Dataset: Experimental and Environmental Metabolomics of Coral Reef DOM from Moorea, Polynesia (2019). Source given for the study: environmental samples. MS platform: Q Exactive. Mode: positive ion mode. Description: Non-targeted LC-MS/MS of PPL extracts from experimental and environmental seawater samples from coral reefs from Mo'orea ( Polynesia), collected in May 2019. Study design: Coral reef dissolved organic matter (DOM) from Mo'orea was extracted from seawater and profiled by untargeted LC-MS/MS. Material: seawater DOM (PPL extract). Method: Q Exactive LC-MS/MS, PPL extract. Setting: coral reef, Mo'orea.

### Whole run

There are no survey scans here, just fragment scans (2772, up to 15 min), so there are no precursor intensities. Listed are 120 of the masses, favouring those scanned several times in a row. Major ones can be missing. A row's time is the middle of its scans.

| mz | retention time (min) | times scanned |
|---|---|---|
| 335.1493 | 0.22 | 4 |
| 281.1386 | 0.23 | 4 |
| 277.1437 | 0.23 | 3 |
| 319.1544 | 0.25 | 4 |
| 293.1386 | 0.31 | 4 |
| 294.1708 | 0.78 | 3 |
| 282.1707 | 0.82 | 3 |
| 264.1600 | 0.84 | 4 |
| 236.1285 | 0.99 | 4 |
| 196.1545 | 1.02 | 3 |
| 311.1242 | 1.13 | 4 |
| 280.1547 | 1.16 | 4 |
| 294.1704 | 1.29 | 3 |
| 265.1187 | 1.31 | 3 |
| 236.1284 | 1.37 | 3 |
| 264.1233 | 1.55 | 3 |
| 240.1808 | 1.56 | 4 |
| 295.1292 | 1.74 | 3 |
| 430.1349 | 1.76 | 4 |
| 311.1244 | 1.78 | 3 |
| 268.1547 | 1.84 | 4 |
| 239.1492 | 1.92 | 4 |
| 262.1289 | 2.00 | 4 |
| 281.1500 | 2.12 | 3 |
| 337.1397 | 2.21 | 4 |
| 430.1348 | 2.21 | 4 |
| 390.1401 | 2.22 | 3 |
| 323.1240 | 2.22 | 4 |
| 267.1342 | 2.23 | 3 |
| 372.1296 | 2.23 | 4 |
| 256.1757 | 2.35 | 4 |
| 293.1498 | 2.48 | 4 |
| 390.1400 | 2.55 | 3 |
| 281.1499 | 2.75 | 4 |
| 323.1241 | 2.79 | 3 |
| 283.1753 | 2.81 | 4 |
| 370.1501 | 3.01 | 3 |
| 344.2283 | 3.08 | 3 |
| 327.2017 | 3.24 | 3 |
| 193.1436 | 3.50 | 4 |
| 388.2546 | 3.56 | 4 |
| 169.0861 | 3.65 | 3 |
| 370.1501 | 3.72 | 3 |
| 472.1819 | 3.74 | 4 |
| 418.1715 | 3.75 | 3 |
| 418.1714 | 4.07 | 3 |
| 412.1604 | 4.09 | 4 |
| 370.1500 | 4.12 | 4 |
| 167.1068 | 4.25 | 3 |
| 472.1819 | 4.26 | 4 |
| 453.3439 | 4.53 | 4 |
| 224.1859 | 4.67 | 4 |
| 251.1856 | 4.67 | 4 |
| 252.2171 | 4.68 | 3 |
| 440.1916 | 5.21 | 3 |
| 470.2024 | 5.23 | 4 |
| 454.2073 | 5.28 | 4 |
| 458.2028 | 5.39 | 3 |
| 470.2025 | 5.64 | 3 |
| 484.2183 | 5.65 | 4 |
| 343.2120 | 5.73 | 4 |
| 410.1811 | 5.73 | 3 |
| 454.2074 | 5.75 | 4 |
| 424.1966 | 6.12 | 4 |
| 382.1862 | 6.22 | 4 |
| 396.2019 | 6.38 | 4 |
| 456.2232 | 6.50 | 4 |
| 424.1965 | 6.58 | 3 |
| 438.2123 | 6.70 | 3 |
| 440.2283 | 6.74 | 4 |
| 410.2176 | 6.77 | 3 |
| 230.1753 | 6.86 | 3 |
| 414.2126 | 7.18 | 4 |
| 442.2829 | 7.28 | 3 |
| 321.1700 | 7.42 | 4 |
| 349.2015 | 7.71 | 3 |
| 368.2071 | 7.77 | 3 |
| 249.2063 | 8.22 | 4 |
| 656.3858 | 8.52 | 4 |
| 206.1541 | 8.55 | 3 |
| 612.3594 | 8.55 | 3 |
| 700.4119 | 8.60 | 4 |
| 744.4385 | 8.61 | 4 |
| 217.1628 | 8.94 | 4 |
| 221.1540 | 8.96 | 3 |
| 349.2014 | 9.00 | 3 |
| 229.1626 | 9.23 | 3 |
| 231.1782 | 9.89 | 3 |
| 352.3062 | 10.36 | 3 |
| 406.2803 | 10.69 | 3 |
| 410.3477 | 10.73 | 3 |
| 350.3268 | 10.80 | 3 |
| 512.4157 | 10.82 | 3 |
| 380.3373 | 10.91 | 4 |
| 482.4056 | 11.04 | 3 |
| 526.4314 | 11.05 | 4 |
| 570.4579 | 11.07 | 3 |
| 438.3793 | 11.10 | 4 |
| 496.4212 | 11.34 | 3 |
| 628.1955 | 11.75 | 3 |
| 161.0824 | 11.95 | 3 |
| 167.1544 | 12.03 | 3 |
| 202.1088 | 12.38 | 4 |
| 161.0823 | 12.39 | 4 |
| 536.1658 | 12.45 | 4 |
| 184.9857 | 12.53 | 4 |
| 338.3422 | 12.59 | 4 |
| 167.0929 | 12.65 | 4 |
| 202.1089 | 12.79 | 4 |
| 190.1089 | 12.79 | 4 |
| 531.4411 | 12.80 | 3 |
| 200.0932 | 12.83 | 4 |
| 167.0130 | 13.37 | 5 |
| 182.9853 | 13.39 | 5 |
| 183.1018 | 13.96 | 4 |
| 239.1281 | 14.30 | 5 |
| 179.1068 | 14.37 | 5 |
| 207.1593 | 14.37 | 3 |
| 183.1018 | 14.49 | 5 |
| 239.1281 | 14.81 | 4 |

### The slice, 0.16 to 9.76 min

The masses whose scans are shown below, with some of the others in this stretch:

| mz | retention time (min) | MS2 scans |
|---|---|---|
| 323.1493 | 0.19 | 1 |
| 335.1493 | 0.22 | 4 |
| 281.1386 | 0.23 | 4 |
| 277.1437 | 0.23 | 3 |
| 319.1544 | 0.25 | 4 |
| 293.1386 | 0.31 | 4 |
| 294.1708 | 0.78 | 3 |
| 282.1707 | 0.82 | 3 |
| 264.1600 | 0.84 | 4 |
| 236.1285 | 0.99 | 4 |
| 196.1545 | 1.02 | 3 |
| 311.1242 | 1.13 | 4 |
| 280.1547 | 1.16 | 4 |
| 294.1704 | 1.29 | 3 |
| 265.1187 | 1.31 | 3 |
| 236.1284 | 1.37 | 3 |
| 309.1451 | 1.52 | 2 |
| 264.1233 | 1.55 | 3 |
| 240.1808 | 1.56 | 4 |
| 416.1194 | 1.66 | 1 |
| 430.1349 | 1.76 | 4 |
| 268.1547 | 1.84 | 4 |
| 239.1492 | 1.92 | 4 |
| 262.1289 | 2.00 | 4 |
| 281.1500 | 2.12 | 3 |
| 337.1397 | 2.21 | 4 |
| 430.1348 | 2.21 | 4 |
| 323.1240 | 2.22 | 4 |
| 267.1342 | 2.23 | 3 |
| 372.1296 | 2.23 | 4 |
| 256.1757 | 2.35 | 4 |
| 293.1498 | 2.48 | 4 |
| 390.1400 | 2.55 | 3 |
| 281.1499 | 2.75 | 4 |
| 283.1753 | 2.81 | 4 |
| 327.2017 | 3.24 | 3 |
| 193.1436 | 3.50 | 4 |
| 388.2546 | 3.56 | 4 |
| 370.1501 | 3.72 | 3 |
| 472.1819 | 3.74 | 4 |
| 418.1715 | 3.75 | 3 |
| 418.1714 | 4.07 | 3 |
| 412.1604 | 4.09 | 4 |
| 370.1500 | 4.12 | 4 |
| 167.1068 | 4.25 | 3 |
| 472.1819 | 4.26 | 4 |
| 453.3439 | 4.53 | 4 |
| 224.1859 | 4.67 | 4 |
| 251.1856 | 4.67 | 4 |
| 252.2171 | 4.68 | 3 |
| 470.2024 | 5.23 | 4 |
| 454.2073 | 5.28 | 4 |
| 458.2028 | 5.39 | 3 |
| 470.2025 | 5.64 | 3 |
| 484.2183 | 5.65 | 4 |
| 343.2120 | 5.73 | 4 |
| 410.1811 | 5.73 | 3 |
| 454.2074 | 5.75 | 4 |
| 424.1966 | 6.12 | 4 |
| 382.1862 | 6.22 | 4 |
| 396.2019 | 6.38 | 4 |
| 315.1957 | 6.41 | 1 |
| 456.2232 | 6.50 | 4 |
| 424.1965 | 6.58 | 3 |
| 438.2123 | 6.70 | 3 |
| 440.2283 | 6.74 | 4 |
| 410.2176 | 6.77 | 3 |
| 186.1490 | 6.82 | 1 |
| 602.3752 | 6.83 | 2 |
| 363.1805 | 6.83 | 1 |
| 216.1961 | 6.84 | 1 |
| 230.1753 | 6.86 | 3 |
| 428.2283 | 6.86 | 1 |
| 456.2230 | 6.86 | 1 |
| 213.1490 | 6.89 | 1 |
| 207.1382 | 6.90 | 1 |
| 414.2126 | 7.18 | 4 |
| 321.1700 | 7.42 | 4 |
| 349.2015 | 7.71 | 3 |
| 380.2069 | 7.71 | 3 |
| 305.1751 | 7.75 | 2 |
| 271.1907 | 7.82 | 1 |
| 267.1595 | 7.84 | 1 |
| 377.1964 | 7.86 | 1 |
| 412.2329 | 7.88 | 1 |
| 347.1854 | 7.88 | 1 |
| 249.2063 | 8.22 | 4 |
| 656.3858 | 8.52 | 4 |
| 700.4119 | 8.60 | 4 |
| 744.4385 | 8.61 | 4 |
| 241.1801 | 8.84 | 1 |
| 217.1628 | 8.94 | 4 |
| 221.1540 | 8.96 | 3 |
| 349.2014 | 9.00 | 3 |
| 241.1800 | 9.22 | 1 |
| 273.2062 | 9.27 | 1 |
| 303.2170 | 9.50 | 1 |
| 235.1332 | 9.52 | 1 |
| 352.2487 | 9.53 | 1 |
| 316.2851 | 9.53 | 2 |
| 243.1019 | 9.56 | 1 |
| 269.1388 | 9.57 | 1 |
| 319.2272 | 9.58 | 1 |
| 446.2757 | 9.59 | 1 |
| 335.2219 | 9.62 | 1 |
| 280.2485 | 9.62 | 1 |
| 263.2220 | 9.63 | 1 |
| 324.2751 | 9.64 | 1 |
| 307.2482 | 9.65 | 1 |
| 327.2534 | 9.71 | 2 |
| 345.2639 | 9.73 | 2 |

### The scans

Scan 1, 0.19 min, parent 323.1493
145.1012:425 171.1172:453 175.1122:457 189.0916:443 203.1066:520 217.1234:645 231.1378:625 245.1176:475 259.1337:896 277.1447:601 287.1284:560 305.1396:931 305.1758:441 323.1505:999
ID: Ion C17H23O6+, likely [M+H]+ of C17H22O6; structure open. Confidence 0.90.
Fragment ions: 145.1012: C11H13+ loss of C6H10O6; 171.1172: C13H15+ loss of C4H8O6; 175.1122: C12H15O+ loss of C5H8O5; 189.0916: C12H13O2+ loss of C5H10O4; 203.1066: C13H15O2+ loss of C4H8O4; 217.1234: C14H17O2+ loss of C3H6O4; 231.1378: C15H19O2+ loss of C2H4O4; 245.1176: C15H17O3+ loss of C2H6O3; 259.1337: C16H19O3+ loss of CH2O2 + H2O; 277.1447: C16H21O4+ loss of CH2O2; 287.1284: C17H19O4+ loss of 2 H2O; 305.1396: C17H21O5+ loss of H2O; 323.1505: C17H23O6+ precursor

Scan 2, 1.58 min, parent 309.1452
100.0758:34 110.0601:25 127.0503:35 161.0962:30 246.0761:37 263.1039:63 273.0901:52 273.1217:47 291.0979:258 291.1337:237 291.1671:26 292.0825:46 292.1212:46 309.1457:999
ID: Ion formula C15H21N2O5+; adduct and structure open.

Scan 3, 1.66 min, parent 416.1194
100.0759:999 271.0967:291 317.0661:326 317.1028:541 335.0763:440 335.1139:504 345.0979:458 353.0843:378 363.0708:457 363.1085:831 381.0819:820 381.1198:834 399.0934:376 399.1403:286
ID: Ion formula C17H22NO11+; adduct and structure open. Confidence 0.97.
Fragment ions: 271.0967: C16H15O4+; 317.0661: C16H13O7+; 335.0763: C16H15O8+; 363.0708: C17H15O9+ loss of 2 H2O + NH3; 381.0819: C17H17O10+ loss of H2O + NH3; 399.0934: C17H19O11+ loss of NH3

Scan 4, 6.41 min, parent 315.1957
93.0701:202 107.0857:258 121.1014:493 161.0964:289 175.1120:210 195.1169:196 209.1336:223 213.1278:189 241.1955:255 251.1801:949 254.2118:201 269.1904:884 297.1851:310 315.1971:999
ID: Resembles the [M+H-H2O]+ spectrum of 7-hydroxy-1,4a-dimethyl-9-oxo-7-propan-2-yl-2,3,4,4b,5,6,10,10a-octahydrophenanthrene-1-carboxylic acid (CC(C)C1(O)C=C2C(=O)CC3C(C)(C(=O)O)CCCC3(C)C2CC1, m/z 317.2111); the precursor differs by -H2. Ion formula C20H27O3+. The scaffold is a hypothesis.
Fragment ions: 93.0701: C7H9+; 107.0857: C8H11+; 121.1014: C9H13+ loss of C11H14O3; 161.0964: C11H13O+ loss of C9H14O2; 175.1120: C12H15O+ loss of C8H12O2; 195.1169: C15H15+ loss of C5H12O3; 209.1336: C16H17+ loss of C4H10O3; 213.1278: C15H17O+ loss of C5H10O2; 241.1955: C18H25+ loss of C2H2O3; 251.1801: C19H23+ loss of CH2O2 + H2O; 269.1904: C19H25O+ loss of CH2O2; 297.1851: C20H25O2+ loss of H2O; 315.1971: C20H27O3+ precursor

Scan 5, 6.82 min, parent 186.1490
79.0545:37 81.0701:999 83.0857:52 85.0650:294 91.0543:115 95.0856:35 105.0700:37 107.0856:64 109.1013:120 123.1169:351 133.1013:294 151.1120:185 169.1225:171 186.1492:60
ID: Ion formula C10H20NO2+; adduct and structure open. Confidence 1.00.
Fragment ions: 81.0701: C6H9+ loss of C4H11NO2; 83.0857: C6H11+ loss of C4H9NO2; 85.0650: C5H9O+ loss of C5H11NO; 91.0543: C7H7+; 107.0856: C8H11+; 109.1013: C8H13+ loss of C2H7NO2; 123.1169: C9H15+ loss of CH5NO2; 133.1013: C10H13+ loss of 2 H2O + NH3; 151.1120: C10H15O+ loss of H2O + NH3; 169.1225: C10H17O2+ loss of NH3; 186.1492: C10H20NO2+ precursor

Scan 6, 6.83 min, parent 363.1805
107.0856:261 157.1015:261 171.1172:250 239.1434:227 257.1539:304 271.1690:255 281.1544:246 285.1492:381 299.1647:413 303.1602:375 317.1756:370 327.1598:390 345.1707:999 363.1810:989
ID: Ion formula C20H27O6+; adduct and structure open. Confidence 1.00.
Fragment ions: 107.0856: C8H11+; 157.1015: C12H13+; 171.1172: C13H15+ loss of C7H12O6; 239.1434: C17H19O+ loss of C3H8O5; 257.1539: C17H21O2+ loss of C3H6O4; 271.1690: C18H23O2+ loss of C2H4O4; 281.1544: C19H21O2+; 285.1492: C18H21O3+ loss of C2H6O3; 299.1647: C19H23O3+ loss of CH2O2 + H2O; 303.1602: C18H23O4+ loss of C2H4O2; 317.1756: C19H25O4+ loss of CH2O2; 327.1598: C20H23O4+ loss of 2 H2O; 345.1707: C20H25O5+ loss of H2O; 363.1810: C20H27O6+ precursor

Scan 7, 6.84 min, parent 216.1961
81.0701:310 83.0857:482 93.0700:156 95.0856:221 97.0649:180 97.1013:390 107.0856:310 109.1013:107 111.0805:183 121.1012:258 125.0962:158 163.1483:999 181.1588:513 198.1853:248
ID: Ion formula C12H26NO2+; adduct and structure open. Confidence 1.00.
Fragment ions: 81.0701: C6H9+; 83.0857: C6H11+ loss of C6H15NO2; 93.0700: C7H9+; 95.0856: C7H11+; 97.0649: C6H9O+; 97.1013: C7H13+ loss of C5H13NO2; 107.0856: C8H11+; 109.1013: C8H13+; 111.0805: C7H11O+; 121.1012: C9H13+; 163.1483: C12H19+ loss of 2 H2O + NH3; 181.1588: C12H21O+ loss of H2O + NH3; 198.1853: C12H24NO+ loss of H2O

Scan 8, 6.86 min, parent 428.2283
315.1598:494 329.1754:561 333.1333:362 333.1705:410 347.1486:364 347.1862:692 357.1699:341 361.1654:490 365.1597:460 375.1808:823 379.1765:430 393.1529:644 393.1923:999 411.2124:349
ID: Ion C21H34NO8+, likely [M+NH4]+ of C21H30O8; structure open. Confidence 0.97.
Fragment ions: 315.1598: C19H23O4+; 329.1754: C20H25O4+; 333.1333: C18H21O6+; 333.1705: C19H25O5+; 347.1486: C19H23O6+; 347.1862: C20H27O5+; 357.1699: C21H25O5+; 361.1654: C20H25O6+; 365.1597: C19H25O7+; 375.1808: C21H27O6+ loss of 2 H2O + NH3; 379.1765: C20H27O7+; 393.1923: C21H29O7+ loss of H2O + NH3

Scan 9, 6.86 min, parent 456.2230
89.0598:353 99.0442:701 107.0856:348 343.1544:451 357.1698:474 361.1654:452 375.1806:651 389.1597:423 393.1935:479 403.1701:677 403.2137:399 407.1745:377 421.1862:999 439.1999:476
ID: Ion C22H34NO9+, likely [M+NH4]+ of C22H30O9; structure open. Confidence 0.97.
Fragment ions: 89.0598: C4H9O2+; 99.0442: C5H7O2+; 107.0856: C8H11+; 343.1544: C20H23O5+; 357.1698: C21H25O5+; 361.1654: C20H25O6+; 375.1806: C21H27O6+; 389.1597: C21H25O7+; 421.1862: C22H29O8+ loss of H2O + NH3

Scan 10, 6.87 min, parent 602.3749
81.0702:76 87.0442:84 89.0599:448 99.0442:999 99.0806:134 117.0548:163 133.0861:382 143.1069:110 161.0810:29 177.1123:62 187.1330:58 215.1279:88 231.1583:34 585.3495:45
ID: Ion C27H56NO13+, likely [M+NH4]+ of C27H52O13; structure open. Confidence 0.98.
Fragment ions: 81.0702: C6H9+; 87.0442: C4H7O2+; 89.0599: C4H9O2+; 99.0442: C5H7O2+; 99.0806: C6H11O+; 117.0548: C5H9O3+; 133.0861: C6H13O3+; 143.1069: C8H15O2+; 177.1123: C8H17O4+; 187.1330: C10H19O3+; 215.1279: C11H19O4+; 585.3495: C27H53O13+ loss of NH3

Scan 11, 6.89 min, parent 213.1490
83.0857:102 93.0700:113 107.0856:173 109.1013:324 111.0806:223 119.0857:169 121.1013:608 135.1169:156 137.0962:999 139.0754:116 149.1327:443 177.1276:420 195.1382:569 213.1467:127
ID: Ion C12H21O3+, likely [M+H]+ of C12H20O3; structure open. Confidence 0.94.
Fragment ions: 83.0857: C6H11+ loss of C6H10O3; 93.0700: C7H9+ loss of C5H12O3; 107.0856: C8H11+ loss of C4H10O3; 109.1013: C8H13+ loss of C4H8O3; 111.0806: C7H11O+ loss of C5H10O2; 119.0857: C9H11+; 121.1013: C9H13+ loss of C3H8O3; 135.1169: C10H15+ loss of C2H6O3; 137.0962: C9H13O+ loss of C3H8O2; 139.0754: C8H11O2+ loss of C4H10O; 149.1327: C11H17+ loss of CH2O2 + H2O; 177.1276: C12H17O+ loss of 2 H2O; 195.1382: C12H19O2+ loss of H2O; 213.1467: C12H21O3+ precursor

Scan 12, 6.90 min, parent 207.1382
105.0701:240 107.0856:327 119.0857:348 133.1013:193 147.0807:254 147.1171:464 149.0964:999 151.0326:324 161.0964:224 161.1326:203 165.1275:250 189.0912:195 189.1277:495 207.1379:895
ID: Ion formula C13H19O2+; adduct and structure open. Confidence 1.00.
Fragment ions: 105.0701: C8H9+ loss of C5H10O2; 107.0856: C8H11+ loss of C5H8O2; 119.0857: C9H11+ loss of C4H8O2; 133.1013: C10H13+ loss of C3H6O2; 147.0807: C10H11O+ loss of C3H8O; 147.1171: C11H15+ loss of C2H4O2; 149.0964: C10H13O+ loss of C3H6O; 161.0964: C11H13O+ loss of C2H6O; 161.1326: C12H17+ loss of CH2O2; 165.1275: C11H17O+ loss of C2H2O; 189.1277: C13H17O+ loss of H2O; 207.1379: C13H19O2+ precursor

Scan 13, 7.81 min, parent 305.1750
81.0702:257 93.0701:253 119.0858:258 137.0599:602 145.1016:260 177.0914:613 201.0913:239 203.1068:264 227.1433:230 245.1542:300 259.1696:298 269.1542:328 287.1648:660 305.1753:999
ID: Ion formula C18H25O4+; adduct and structure open. Confidence 1.00.
Fragment ions: 81.0702: C6H9+; 93.0701: C7H9+; 119.0858: C9H11+ loss of C9H14O4; 137.0599: C8H9O2+ loss of C10H16O2; 145.1016: C11H13+ loss of C7H12O4; 177.0914: C11H13O2+ loss of C7H12O2; 201.0913: C13H13O2+ loss of C5H12O2; 203.1068: C13H15O2+ loss of C5H10O2; 227.1433: C16H19O+ loss of C2H6O3; 245.1542: C16H21O2+ loss of C2H4O2; 259.1696: C17H23O2+ loss of CH2O2; 269.1542: C18H21O2+ loss of 2 H2O; 287.1648: C18H23O3+ loss of H2O; 305.1753: C18H25O4+ precursor

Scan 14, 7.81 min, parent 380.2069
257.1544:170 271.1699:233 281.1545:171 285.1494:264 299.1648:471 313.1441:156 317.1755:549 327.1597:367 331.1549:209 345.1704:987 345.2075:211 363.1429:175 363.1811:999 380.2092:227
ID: Ion C20H30NO6+, likely [M+NH4]+ of C20H26O6; structure open. Confidence 0.97.
Fragment ions: 257.1544: C17H21O2+ loss of C3H9NO4; 271.1699: C18H23O2+ loss of C2H7NO4; 281.1545: C19H21O2+; 285.1494: C18H21O3+; 299.1648: C19H23O3+; 313.1441: C19H21O4+; 317.1755: C19H25O4+ loss of CH5NO2; 327.1597: C20H23O4+ loss of 2 H2O + NH3; 331.1549: C19H23O5+; 345.1704: C20H25O5+ loss of H2O + NH3; 363.1811: C20H27O6+ loss of NH3; 380.2092: C20H30NO6+ precursor

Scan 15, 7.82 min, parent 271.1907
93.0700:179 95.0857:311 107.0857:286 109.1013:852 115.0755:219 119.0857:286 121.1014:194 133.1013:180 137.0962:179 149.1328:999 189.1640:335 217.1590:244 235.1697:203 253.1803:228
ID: Ion C15H27O4+, likely [M+H]+ of C15H26O4; structure open. Confidence 0.91.
Fragment ions: 93.0700: C7H9+ loss of C8H18O4; 95.0857: C7H11+ loss of C8H16O4; 107.0857: C8H11+ loss of C7H16O4; 109.1013: C8H13+ loss of C7H14O4; 115.0755: C6H11O2+ loss of C9H16O2; 119.0857: C9H11+; 121.1014: C9H13+ loss of C6H14O4; 133.1013: C10H13+; 137.0962: C9H13O+ loss of C6H14O3; 149.1328: C11H17+ loss of C4H10O4; 189.1640: C14H21+; 217.1590: C15H21O+ loss of 3 H2O; 235.1697: C15H23O2+ loss of 2 H2O; 253.1803: C15H25O3+ loss of H2O

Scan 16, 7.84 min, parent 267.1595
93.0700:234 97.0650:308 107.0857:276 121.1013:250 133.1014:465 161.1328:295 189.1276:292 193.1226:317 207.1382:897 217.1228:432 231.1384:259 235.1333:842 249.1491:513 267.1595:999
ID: Ion formula C15H23O4+; adduct and structure open. Confidence 1.00.
Fragment ions: 93.0700: C7H9+ loss of C8H14O4; 97.0650: C6H9O+ loss of C9H14O3; 107.0857: C8H11+ loss of C7H12O4; 121.1013: C9H13+ loss of C6H10O4; 133.1014: C10H13+ loss of C5H10O4; 161.1328: C12H17+ loss of C3H6O4; 189.1276: C13H17O+ loss of C2H6O3; 193.1226: C12H17O2+ loss of C3H6O2; 207.1382: C13H19O2+ loss of C2H4O2; 217.1228: C14H17O2+; 231.1384: C15H19O2+ loss of 2 H2O; 235.1333: C14H19O3+ loss of CH4O; 249.1491: C15H21O3+ loss of H2O; 267.1595: C15H23O4+ precursor

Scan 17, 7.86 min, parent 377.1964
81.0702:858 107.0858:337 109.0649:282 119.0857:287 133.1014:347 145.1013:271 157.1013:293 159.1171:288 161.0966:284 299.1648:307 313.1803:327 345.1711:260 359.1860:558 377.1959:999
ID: Ion formula C21H29O6+; adduct and structure open. Confidence 1.00.
Fragment ions: 81.0702: C6H9+; 107.0858: C8H11+; 109.0649: C7H9O+; 119.0857: C9H11+; 133.1014: C10H13+; 145.1013: C11H13+; 157.1013: C12H13+; 159.1171: C12H15+; 161.0966: C11H13O+; 299.1648: C19H23O3+ loss of C2H6O3; 313.1803: C20H25O3+ loss of CH2O2 + H2O; 345.1711: C20H25O5+ loss of CH4O; 359.1860: C21H27O5+ loss of H2O; 377.1959: C21H29O6+ precursor

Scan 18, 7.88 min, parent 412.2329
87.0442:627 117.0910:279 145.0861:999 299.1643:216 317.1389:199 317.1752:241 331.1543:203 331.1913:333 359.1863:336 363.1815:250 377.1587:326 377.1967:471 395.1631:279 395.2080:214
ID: Ion C21H34NO7+, likely [M+NH4]+ of C21H30O7; structure open. Confidence 0.97.
Fragment ions: 87.0442: C4H7O2+; 117.0910: C6H13O2+; 145.0861: C7H13O3+; 299.1643: C19H23O3+; 317.1389: C18H21O5+; 317.1752: C19H25O4+; 331.1543: C19H23O5+; 331.1913: C20H27O4+; 359.1863: C21H27O5+ loss of 2 H2O + NH3; 363.1815: C20H27O6+; 377.1967: C21H29O6+ loss of H2O + NH3; 395.2080: C21H31O7+ loss of NH3

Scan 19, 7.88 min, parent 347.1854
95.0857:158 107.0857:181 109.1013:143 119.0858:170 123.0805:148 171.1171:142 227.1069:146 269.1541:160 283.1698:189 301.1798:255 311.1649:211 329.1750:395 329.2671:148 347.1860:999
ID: Ion formula C20H27O5+; adduct and structure open. Confidence 0.99.
Fragment ions: 95.0857: C7H11+; 107.0857: C8H11+; 109.1013: C8H13+; 119.0858: C9H11+; 123.0805: C8H11O+; 171.1171: C13H15+ loss of C7H12O5; 227.1069: C15H15O2+ loss of C5H12O3; 269.1541: C18H21O2+ loss of C2H6O3; 283.1698: C19H23O2+ loss of CH2O2 + H2O; 301.1798: C19H25O3+ loss of CH2O2; 311.1649: C20H23O3+ loss of 2 H2O; 329.1750: C20H25O4+ loss of H2O; 347.1860: C20H27O5+ precursor

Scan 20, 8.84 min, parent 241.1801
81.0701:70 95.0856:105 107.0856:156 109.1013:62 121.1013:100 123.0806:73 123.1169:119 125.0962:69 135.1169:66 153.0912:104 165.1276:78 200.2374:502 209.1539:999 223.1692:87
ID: Ion C14H25O3+, likely [M+H]+ of C14H24O3; structure open. Confidence 0.82.
Fragment ions: 81.0701: C6H9+ loss of C8H16O3; 95.0856: C7H11+ loss of C7H14O3; 107.0856: C8H11+ loss of C6H14O3; 109.1013: C8H13+ loss of C6H12O3; 121.1013: C9H13+ loss of C5H12O3; 123.0806: C8H11O+ loss of C6H14O2; 123.1169: C9H15+ loss of C5H10O3; 125.0962: C8H13O+ loss of C6H12O2; 135.1169: C10H15+ loss of C4H10O3; 153.0912: C9H13O2+ loss of C5H12O; 165.1276: C11H17O+ loss of C3H8O2; 209.1539: C13H21O2+ loss of CH4O; 223.1692: C14H23O2+ loss of H2O

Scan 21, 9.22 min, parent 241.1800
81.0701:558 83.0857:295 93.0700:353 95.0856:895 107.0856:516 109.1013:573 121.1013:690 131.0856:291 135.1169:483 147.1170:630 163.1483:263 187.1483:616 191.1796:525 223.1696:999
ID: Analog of FA 18:2;O; mass difference -56.0626, -C4H8. That gives C14H24O3 ([M+H]+). Treat the relationship as a lead only.
Fragment ions: 81.0701: C6H9+ loss of C8H16O3; 83.0857: C6H11+ loss of C8H14O3; 93.0700: C7H9+ loss of C7H16O3; 95.0856: C7H11+ loss of C7H14O3; 107.0856: C8H11+ loss of C6H14O3; 109.1013: C8H13+ loss of C6H12O3; 121.1013: C9H13+ loss of C5H12O3; 131.0856: C10H11+; 135.1169: C10H15+ loss of C4H10O3; 147.1170: C11H15+; 163.1483: C12H19+ loss of C2H6O3; 187.1483: C14H19+ loss of 3 H2O; 223.1696: C14H23O2+ loss of H2O

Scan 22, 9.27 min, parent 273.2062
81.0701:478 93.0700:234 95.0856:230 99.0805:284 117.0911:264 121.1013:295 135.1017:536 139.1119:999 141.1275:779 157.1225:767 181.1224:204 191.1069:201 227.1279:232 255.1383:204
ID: Tentative composition C15H29O4+. Confidence 0.61.
Fragment ions: 81.0701: C6H9+ loss of C9H20O4; 93.0700: C7H9+; 95.0856: C7H11+ loss of C8H18O4; 99.0805: C6H11O+ loss of C9H18O3; 117.0911: C6H13O2+ loss of C9H16O2; 121.1013: C9H13+; 135.1017: C6H15O3+ loss of C9H14O; 139.1119: C9H15O+ loss of C6H14O3; 141.1275: C9H17O+ loss of C6H12O3; 157.1225: C9H17O2+ loss of C6H12O2

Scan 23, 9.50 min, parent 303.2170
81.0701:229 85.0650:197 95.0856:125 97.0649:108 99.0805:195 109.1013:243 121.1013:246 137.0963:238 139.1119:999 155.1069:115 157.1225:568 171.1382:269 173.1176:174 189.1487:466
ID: Ion C16H31O5+, likely [M+H]+ of C16H30O5; structure open. Confidence 0.90.
Fragment ions: 81.0701: C6H9+; 85.0650: C5H9O+; 95.0856: C7H11+; 97.0649: C6H9O+; 99.0805: C6H11O+; 109.1013: C8H13+ loss of C8H18O5; 121.1013: C9H13+; 137.0963: C9H13O+; 139.1119: C9H15O+ loss of C7H16O4; 155.1069: C9H15O2+ loss of C7H16O3; 157.1225: C9H17O2+ loss of C7H14O3; 171.1382: C10H19O2+ loss of C6H12O3; 173.1176: C9H17O3+ loss of C7H14O2; 189.1487: C10H21O3+ loss of C6H10O2

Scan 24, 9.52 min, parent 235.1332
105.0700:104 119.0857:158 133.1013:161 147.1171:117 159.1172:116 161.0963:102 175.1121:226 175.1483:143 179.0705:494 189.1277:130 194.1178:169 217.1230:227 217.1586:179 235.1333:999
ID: Ion C14H19O3+, likely [M+H]+ of C14H18O3; structure open. Confidence 0.73.
Fragment ions: 105.0700: C8H9+ loss of C6H10O3; 119.0857: C9H11+ loss of C5H8O3; 133.1013: C10H13+ loss of C4H6O3; 147.1171: C11H15+ loss of C3H4O3; 159.1172: C12H15+ loss of C2H4O3; 161.0963: C11H13O+ loss of C3H6O2; 175.1121: C12H15O+ loss of C2H4O2; 179.0705: C10H11O3+ loss of C4H8; 189.1277: C13H17O+ loss of CH2O2; 217.1230: C14H17O2+ loss of H2O; 235.1333: C14H19O3+ precursor

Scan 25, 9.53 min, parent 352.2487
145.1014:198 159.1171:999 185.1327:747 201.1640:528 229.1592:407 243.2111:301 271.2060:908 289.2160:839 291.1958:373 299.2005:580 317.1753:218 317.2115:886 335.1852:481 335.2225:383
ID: Ion C20H34NO4+, likely [M+NH4]+ of C20H30O4; structure open. Confidence 0.99.
Fragment ions: 145.1014: C11H13+; 159.1171: C12H15+ loss of C8H19NO4; 185.1327: C14H17+; 201.1640: C15H21+ loss of C5H13NO4; 243.2111: C18H27+ loss of C2H7NO4; 271.2060: C19H27O+; 289.2160: C19H29O2+ loss of CH5NO2; 291.1958: C18H27O3+ loss of C2H7NO; 299.2005: C20H27O2+ loss of 2 H2O + NH3; 317.2115: C20H29O3+ loss of H2O + NH3; 335.2225: C20H31O4+ loss of NH3

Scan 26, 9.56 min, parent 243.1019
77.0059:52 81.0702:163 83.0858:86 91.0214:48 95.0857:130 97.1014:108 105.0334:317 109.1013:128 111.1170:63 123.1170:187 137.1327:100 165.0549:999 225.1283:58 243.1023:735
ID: Ion C15H15O3+, likely [M+H]+ of C15H14O3; structure open. Confidence 0.98.
Fragment ions: 81.0702: C6H9+ loss of C9H6O3; 95.0857: C7H11+ loss of C8H4O3; 105.0334: C7H5O+ loss of C8H10O2; 165.0549: C9H9O3+ loss of C6H6; 243.1023: C15H15O3+ precursor

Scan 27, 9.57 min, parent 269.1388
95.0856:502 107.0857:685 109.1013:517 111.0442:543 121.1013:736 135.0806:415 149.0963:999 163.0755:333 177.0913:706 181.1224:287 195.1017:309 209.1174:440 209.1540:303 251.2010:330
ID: Ion formula C14H21O5+; adduct and structure open. Confidence 1.00.
Fragment ions: 95.0856: C7H11+ loss of C7H10O5; 107.0857: C8H11+ loss of C6H10O5; 109.1013: C8H13+ loss of C6H8O5; 111.0442: C6H7O2+ loss of C8H14O3; 121.1013: C9H13+ loss of C5H8O5; 135.0806: C9H11O+ loss of C5H10O4; 149.0963: C10H13O+ loss of C4H8O4; 163.0755: C10H11O2+ loss of C4H10O3; 177.0913: C11H13O2+ loss of C3H8O3; 181.1224: C11H17O2+ loss of C3H4O3; 195.1017: C11H15O3+ loss of C3H6O2; 209.1174: C12H17O3+ loss of C2H4O2

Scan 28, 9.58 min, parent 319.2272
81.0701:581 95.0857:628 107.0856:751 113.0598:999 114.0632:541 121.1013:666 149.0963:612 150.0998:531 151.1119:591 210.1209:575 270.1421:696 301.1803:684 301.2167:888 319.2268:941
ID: Ion formula C20H31O3+; adduct and structure open. Confidence 1.00.
Fragment ions: 81.0701: C6H9+; 95.0857: C7H11+; 107.0856: C8H11+; 113.0598: C6H9O2+; 121.1013: C9H13+ loss of C11H18O3; 149.0963: C10H13O+ loss of C10H18O2; 151.1119: C10H15O+ loss of C10H16O2; 301.2167: C20H29O2+ loss of H2O; 319.2268: C20H31O3+ precursor

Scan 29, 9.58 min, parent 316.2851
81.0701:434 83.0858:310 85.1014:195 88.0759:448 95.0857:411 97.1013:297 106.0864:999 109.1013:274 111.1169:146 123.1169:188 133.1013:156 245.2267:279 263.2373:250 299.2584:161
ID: Ion formula C18H38NO3+; adduct and structure open. Confidence 0.99.
Fragment ions: 81.0701: C6H9+; 83.0858: C6H11+; 85.1014: C6H13+; 95.0857: C7H11+; 97.1013: C7H13+; 109.1013: C8H13+; 111.1169: C8H15+; 123.1169: C9H15+; 133.1013: C10H13+; 245.2267: C18H29+; 263.2373: C18H31O+ loss of 2 H2O + NH3; 299.2584: C18H35O3+ loss of NH3

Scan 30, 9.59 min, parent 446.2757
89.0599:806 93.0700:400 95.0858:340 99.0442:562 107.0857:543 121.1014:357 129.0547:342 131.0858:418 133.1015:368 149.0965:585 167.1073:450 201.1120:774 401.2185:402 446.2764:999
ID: Ion C22H40NO8+, likely [M+NH4]+ of C22H36O8; structure open. Confidence 0.92.
Fragment ions: 89.0599: C4H9O2+; 93.0700: C7H9+; 95.0858: C7H11+; 99.0442: C5H7O2+; 107.0857: C8H11+; 121.1014: C9H13+; 129.0547: C6H9O3+; 131.0858: C10H11+; 133.1015: C10H13+; 149.0965: C10H13O+; 167.1073: C10H15O2+; 201.1120: C10H17O4+; 401.2185: C20H33O8+ loss of C2H7N; 446.2764: C22H40NO8+ precursor

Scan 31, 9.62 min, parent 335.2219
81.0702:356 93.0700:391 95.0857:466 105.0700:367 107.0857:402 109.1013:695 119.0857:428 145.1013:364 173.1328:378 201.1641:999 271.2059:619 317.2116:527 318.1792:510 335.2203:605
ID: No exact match. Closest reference: 7-hydroxy-10-(hydroxymethyl)-4,8,11,15-tetramethylbicyclo[11.2.0]pentadeca-4,8,14-trien-6-one, CC1=CC(=O)C(O)C(C)=CC(CO)C(C)CC2C=C(C)C2CC1 ([M+H-H2O]+ 301.2162), shifted by +34.0055 (+H2O2). Ion formula C20H31O4+. The link is tentative.
Fragment ions: 81.0702: C6H9+; 93.0700: C7H9+; 95.0857: C7H11+; 105.0700: C8H9+; 107.0857: C8H11+; 109.1013: C8H13+; 119.0857: C9H11+; 145.1013: C11H13+ loss of C9H18O4; 173.1328: C13H17+ loss of C7H14O4; 201.1641: C15H21+ loss of C5H10O4; 317.2116: C20H29O3+ loss of H2O; 335.2203: C20H31O4+ precursor

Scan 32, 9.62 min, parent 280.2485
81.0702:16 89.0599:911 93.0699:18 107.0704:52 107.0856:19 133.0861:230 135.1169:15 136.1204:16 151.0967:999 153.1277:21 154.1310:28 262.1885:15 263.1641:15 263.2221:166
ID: Ion C14H34NO4+, likely [M+NH4]+ of C14H30O4; structure open. Confidence 0.99. Likely class: Organooxygen compounds.
Fragment ions: 107.0704: C4H11O3+ loss of C10H23NO; 151.0967: C6H15O4+ loss of C8H19N; 263.2221: C14H31O4+ loss of NH3
Possible structures for C14H30O4 [M+NH4]+ (probability): 2-[2-(2-octoxyethoxy)ethoxy]ethanol, CCCCCCCCOCCOCCOCCO: 43%; other: 57%

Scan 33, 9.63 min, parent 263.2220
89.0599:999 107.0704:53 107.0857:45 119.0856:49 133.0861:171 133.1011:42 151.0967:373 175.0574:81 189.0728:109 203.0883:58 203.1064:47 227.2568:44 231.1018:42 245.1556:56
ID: Elutes with scan 32, and together they fit one molecule, C14H30O4, as [M+NH4]+ there and [M+H]+ here. [M+H]+ of C14H30O4; a weak lead is 2-[2-(2-octoxyethoxy)ethoxy]ethanol, CCCCCCCCOCCOCCOCCO or something close to it. Confidence 0.50.
Fragment ions: 107.0704: C4H11O3+ loss of C10H20O; 107.0857: C8H11+; 119.0856: C9H11+; 133.1011: C10H13+; 151.0967: C6H15O4+ loss of C8H16
Possible structures for C14H30O4 [M+H]+ (probability): 2-[2-(2-octoxyethoxy)ethoxy]ethanol, CCCCCCCCOCCOCCOCCO: 14%; other: 86%

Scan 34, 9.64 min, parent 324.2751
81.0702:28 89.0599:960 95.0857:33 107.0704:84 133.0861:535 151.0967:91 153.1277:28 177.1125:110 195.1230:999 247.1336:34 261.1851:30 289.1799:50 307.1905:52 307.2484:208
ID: [M+NH4]+ of C16H34O5, probably CCCCCCCCOCCOCCOCCOCCO. Confidence 0.71.
Fragment ions: 89.0599: C4H9O2+; 107.0704: C4H11O3+; 133.0861: C6H13O3+; 151.0967: C6H15O4+ loss of C10H23NO; 177.1125: C8H17O4+; 195.1230: C8H19O5+ loss of C8H19N; 307.2484: C16H35O5+ loss of NH3
Possible structures for C16H34O5 [M+NH4]+ (probability): CCCCCCCCOCCOCCOCCOCCO: 71%; other: 29%

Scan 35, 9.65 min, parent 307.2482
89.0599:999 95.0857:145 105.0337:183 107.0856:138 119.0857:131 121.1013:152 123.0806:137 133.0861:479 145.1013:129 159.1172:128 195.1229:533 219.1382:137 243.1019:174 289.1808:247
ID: Appears at about the same time as scan 34, and the two masses fit one molecule, C16H34O5, as [M+NH4]+ there and [M+H]+ here. That would make the ion C16H35O5+.
Fragment ions: 89.0599: C4H9O2+; 95.0857: C7H11+; 107.0856: C8H11+; 119.0857: C9H11+; 121.1013: C9H13+; 123.0806: C8H11O+; 133.0861: C6H13O3+ loss of C10H22O2; 145.1013: C11H13+; 159.1172: C12H15+; 195.1229: C8H19O5+ loss of C8H16
Possible structures for C16H34O5 [M+H]+ (probability): CCCCCCCCOCCOCCOCCOCCO: 28%; other: 72%

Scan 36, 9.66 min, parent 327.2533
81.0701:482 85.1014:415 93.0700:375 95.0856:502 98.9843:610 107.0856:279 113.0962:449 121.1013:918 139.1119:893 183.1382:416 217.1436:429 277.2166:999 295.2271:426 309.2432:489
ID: Ion C19H35O4+, likely [M+H]+ of C19H34O4; structure open. Confidence 0.94.
Fragment ions: 81.0701: C6H9+; 85.1014: C6H13+; 93.0700: C7H9+; 95.0856: C7H11+; 107.0856: C8H11+; 113.0962: C7H13O+; 121.1013: C9H13+; 139.1119: C9H15O+ loss of C10H20O3; 183.1382: C11H19O2+ loss of C8H16O2; 217.1436: C11H21O4+ loss of C8H14; 277.2166: C18H29O2+; 295.2271: C18H31O3+ loss of CH4O; 309.2432: C19H33O3+ loss of H2O

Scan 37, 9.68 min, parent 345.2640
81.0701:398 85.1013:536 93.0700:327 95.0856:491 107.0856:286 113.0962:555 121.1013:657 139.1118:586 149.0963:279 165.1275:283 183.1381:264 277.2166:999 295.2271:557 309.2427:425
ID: Tentatively the lipid FA 18:1;O3 methyl ester (C19H36O5, [M+H]+). Confidence 0.54.
Fragment ions: 81.0701: C6H9+; 85.1013: C6H13+; 93.0700: C7H9+; 95.0856: C7H11+; 107.0856: C8H11+; 113.0962: C7H13O+; 121.1013: C9H13+; 139.1118: C9H15O+; 149.0963: C10H13O+; 165.1275: C11H17O+; 183.1381: C11H19O2+ loss of C8H18O3; 277.2166: C18H29O2+; 295.2271: C18H31O3+; 309.2427: C19H33O3+ loss of 2 H2O

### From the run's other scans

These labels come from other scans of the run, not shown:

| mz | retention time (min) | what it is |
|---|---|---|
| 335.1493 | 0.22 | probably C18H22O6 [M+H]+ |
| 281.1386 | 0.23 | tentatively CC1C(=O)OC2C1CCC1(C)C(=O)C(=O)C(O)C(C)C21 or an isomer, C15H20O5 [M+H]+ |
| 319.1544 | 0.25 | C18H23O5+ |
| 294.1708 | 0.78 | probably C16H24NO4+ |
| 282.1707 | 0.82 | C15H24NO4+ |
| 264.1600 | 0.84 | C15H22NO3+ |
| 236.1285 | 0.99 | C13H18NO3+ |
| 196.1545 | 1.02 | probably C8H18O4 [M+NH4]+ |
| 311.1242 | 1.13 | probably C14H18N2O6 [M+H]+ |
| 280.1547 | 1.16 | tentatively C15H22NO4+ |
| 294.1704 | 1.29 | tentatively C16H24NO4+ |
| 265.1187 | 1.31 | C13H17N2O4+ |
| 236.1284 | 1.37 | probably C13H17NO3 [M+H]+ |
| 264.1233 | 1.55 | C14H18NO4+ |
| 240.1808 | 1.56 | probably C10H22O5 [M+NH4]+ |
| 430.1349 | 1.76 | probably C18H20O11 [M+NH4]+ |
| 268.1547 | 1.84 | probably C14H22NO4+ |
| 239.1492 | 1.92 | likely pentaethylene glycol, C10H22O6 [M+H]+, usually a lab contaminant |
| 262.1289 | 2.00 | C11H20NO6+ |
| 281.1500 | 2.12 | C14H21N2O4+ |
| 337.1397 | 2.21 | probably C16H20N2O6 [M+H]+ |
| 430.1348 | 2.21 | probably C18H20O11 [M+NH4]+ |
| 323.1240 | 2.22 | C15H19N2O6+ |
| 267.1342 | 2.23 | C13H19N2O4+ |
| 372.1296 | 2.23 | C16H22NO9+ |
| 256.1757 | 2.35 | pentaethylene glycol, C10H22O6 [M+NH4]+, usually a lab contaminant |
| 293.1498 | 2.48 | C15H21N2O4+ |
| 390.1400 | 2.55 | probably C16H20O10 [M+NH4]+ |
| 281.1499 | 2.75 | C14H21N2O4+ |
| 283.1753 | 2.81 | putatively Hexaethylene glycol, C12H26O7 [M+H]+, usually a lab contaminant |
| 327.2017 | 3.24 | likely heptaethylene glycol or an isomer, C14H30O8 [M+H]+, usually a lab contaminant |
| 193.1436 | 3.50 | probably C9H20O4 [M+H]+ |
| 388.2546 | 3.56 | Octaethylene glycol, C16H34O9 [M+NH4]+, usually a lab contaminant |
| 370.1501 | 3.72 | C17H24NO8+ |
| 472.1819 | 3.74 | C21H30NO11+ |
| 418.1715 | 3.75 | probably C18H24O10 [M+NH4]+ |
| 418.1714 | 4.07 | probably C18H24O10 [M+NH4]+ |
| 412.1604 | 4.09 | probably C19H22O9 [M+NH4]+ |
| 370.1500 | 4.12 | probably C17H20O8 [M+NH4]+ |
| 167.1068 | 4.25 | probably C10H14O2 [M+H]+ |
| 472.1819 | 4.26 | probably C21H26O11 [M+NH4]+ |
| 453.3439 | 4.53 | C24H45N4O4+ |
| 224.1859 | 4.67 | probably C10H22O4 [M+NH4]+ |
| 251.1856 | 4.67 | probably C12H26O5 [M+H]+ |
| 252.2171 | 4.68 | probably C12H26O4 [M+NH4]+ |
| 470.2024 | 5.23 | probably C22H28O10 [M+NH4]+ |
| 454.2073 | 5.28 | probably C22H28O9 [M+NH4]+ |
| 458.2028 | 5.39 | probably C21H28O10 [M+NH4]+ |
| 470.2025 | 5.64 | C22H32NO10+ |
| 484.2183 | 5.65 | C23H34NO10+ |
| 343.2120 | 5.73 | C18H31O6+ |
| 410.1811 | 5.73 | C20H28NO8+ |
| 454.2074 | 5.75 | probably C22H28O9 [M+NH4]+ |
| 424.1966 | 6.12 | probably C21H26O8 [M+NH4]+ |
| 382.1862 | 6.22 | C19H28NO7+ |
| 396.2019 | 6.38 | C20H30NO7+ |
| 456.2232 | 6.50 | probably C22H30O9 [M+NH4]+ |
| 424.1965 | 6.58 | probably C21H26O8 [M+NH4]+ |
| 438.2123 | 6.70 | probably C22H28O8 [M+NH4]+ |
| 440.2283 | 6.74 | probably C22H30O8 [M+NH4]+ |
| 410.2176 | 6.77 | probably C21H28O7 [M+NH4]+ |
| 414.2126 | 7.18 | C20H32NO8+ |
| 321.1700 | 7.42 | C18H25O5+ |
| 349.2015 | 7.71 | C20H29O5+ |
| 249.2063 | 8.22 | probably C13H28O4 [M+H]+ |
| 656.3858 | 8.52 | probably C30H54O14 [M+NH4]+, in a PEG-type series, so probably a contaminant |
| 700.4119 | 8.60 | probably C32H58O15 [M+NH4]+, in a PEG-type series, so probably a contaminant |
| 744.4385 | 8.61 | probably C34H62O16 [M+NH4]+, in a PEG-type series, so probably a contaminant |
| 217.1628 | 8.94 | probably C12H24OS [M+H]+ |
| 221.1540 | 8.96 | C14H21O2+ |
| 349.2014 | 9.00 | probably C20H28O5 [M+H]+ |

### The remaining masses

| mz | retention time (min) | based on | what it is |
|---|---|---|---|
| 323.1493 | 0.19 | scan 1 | probably C17H22O6 [M+H]+ |
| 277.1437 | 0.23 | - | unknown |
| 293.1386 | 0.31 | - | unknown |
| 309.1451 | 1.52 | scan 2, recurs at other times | probably C15H21N2O5+ (perhaps background, or a peak's tail) |
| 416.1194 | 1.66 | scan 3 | C17H22NO11+ |
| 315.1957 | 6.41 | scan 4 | C20H27O3+ |
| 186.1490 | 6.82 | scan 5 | C10H20NO2+ |
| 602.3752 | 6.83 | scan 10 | probably C27H52O13 [M+NH4]+, in a PEG-type series, so probably a contaminant |
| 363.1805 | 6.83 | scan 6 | C20H27O6+ |
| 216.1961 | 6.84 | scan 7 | C12H26NO2+ |
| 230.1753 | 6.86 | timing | probably [M+NH4]+ of the molecule that gives 213.1490 (C12H20O3) |
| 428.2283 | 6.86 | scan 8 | probably C21H30O8 [M+NH4]+ |
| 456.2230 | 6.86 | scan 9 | probably C22H30O9 [M+NH4]+ |
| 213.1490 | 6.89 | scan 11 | probably C12H20O3 [M+H]+ |
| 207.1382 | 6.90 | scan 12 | C13H19O2+ |
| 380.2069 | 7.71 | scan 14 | probably C20H26O6 [M+NH4]+ |
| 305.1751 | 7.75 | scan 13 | C18H25O4+ |
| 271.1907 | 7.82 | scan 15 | probably C15H26O4 [M+H]+ |
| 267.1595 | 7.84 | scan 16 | C15H23O4+ |
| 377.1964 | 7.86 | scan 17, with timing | probably [M+H-H2O]+ of the molecule that gives 412.2329 (C21H30O7) |
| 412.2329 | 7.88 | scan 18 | probably C21H30O7 [M+NH4]+ |
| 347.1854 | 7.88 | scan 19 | C20H27O5+ |
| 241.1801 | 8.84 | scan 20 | probably C14H24O3 [M+H]+ |
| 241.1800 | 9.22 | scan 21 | probably C14H24O3 [M+H]+ |
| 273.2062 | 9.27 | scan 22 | tentatively C15H29O4+ |
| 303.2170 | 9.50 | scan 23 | probably C16H30O5 [M+H]+ |
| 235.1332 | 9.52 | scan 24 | probably C14H18O3 [M+H]+ |
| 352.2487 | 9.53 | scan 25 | probably C20H30O4 [M+NH4]+ |
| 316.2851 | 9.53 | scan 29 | C18H38NO3+ |
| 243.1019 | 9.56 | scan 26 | probably C15H14O3 [M+H]+ |
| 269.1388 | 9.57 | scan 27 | C14H21O5+ |
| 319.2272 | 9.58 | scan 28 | C20H31O3+ |
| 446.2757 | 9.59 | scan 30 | probably C22H36O8 [M+NH4]+ |
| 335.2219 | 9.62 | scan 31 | C20H31O4+ |
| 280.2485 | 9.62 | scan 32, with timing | probably [M+NH4]+ of the molecule that gives 263.2220 (tentatively 2-[2-(2-octoxyethoxy)ethoxy]ethanol or an isomer), usually a lab contaminant |
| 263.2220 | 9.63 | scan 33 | tentatively 2-[2-(2-octoxyethoxy)ethoxy]ethanol or an isomer, C14H30O4 [M+H]+, usually a lab contaminant |
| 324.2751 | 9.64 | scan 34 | likely CCCCCCCCOCCOCCOCCOCCO, C16H34O5 [M+NH4]+, usually a lab contaminant |
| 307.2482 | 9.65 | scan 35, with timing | probably [M+H]+ of the molecule that gives 324.2751 (likely CCCCCCCCOCCOCCOCCOCCO), usually a lab contaminant |
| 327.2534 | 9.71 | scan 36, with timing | probably [M+H-H2O]+ of the molecule that gives 345.2639 (tentatively FA 18:1;O3 methyl ester) |
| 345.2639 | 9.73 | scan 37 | tentatively FA 18:1;O3 methyl ester, C19H36O5 [M+H]+ |

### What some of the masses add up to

- At 6.89 min, 2 masses probably come from one molecule, C12H20O3: 213.1490 [M+H]+ and 230.1753 [M+NH4]+.
- At 7.88 min, 2 masses probably come from one molecule, C21H30O7: 412.2329 [M+NH4]+ and 377.1964 [M+H-H2O]+.
- At 9.63 min, 2 masses probably come from one molecule, tentatively 2-[2-(2-octoxyethoxy)ethoxy]ethanol or an isomer (C14H30O4), usually a lab contaminant: 263.2220 [M+H]+ and 280.2485 [M+NH4]+.
- At 9.64 min, 2 masses probably come from one molecule, likely CCCCCCCCOCCOCCOCCOCCO (C16H34O5), usually a lab contaminant: 324.2751 [M+NH4]+ and 307.2482 [M+H]+.
- At 9.73 min, 2 masses probably come from one molecule, tentatively FA 18:1;O3 methyl ester (C19H36O5): 345.2639 [M+H]+ and 327.2534 [M+H-H2O]+.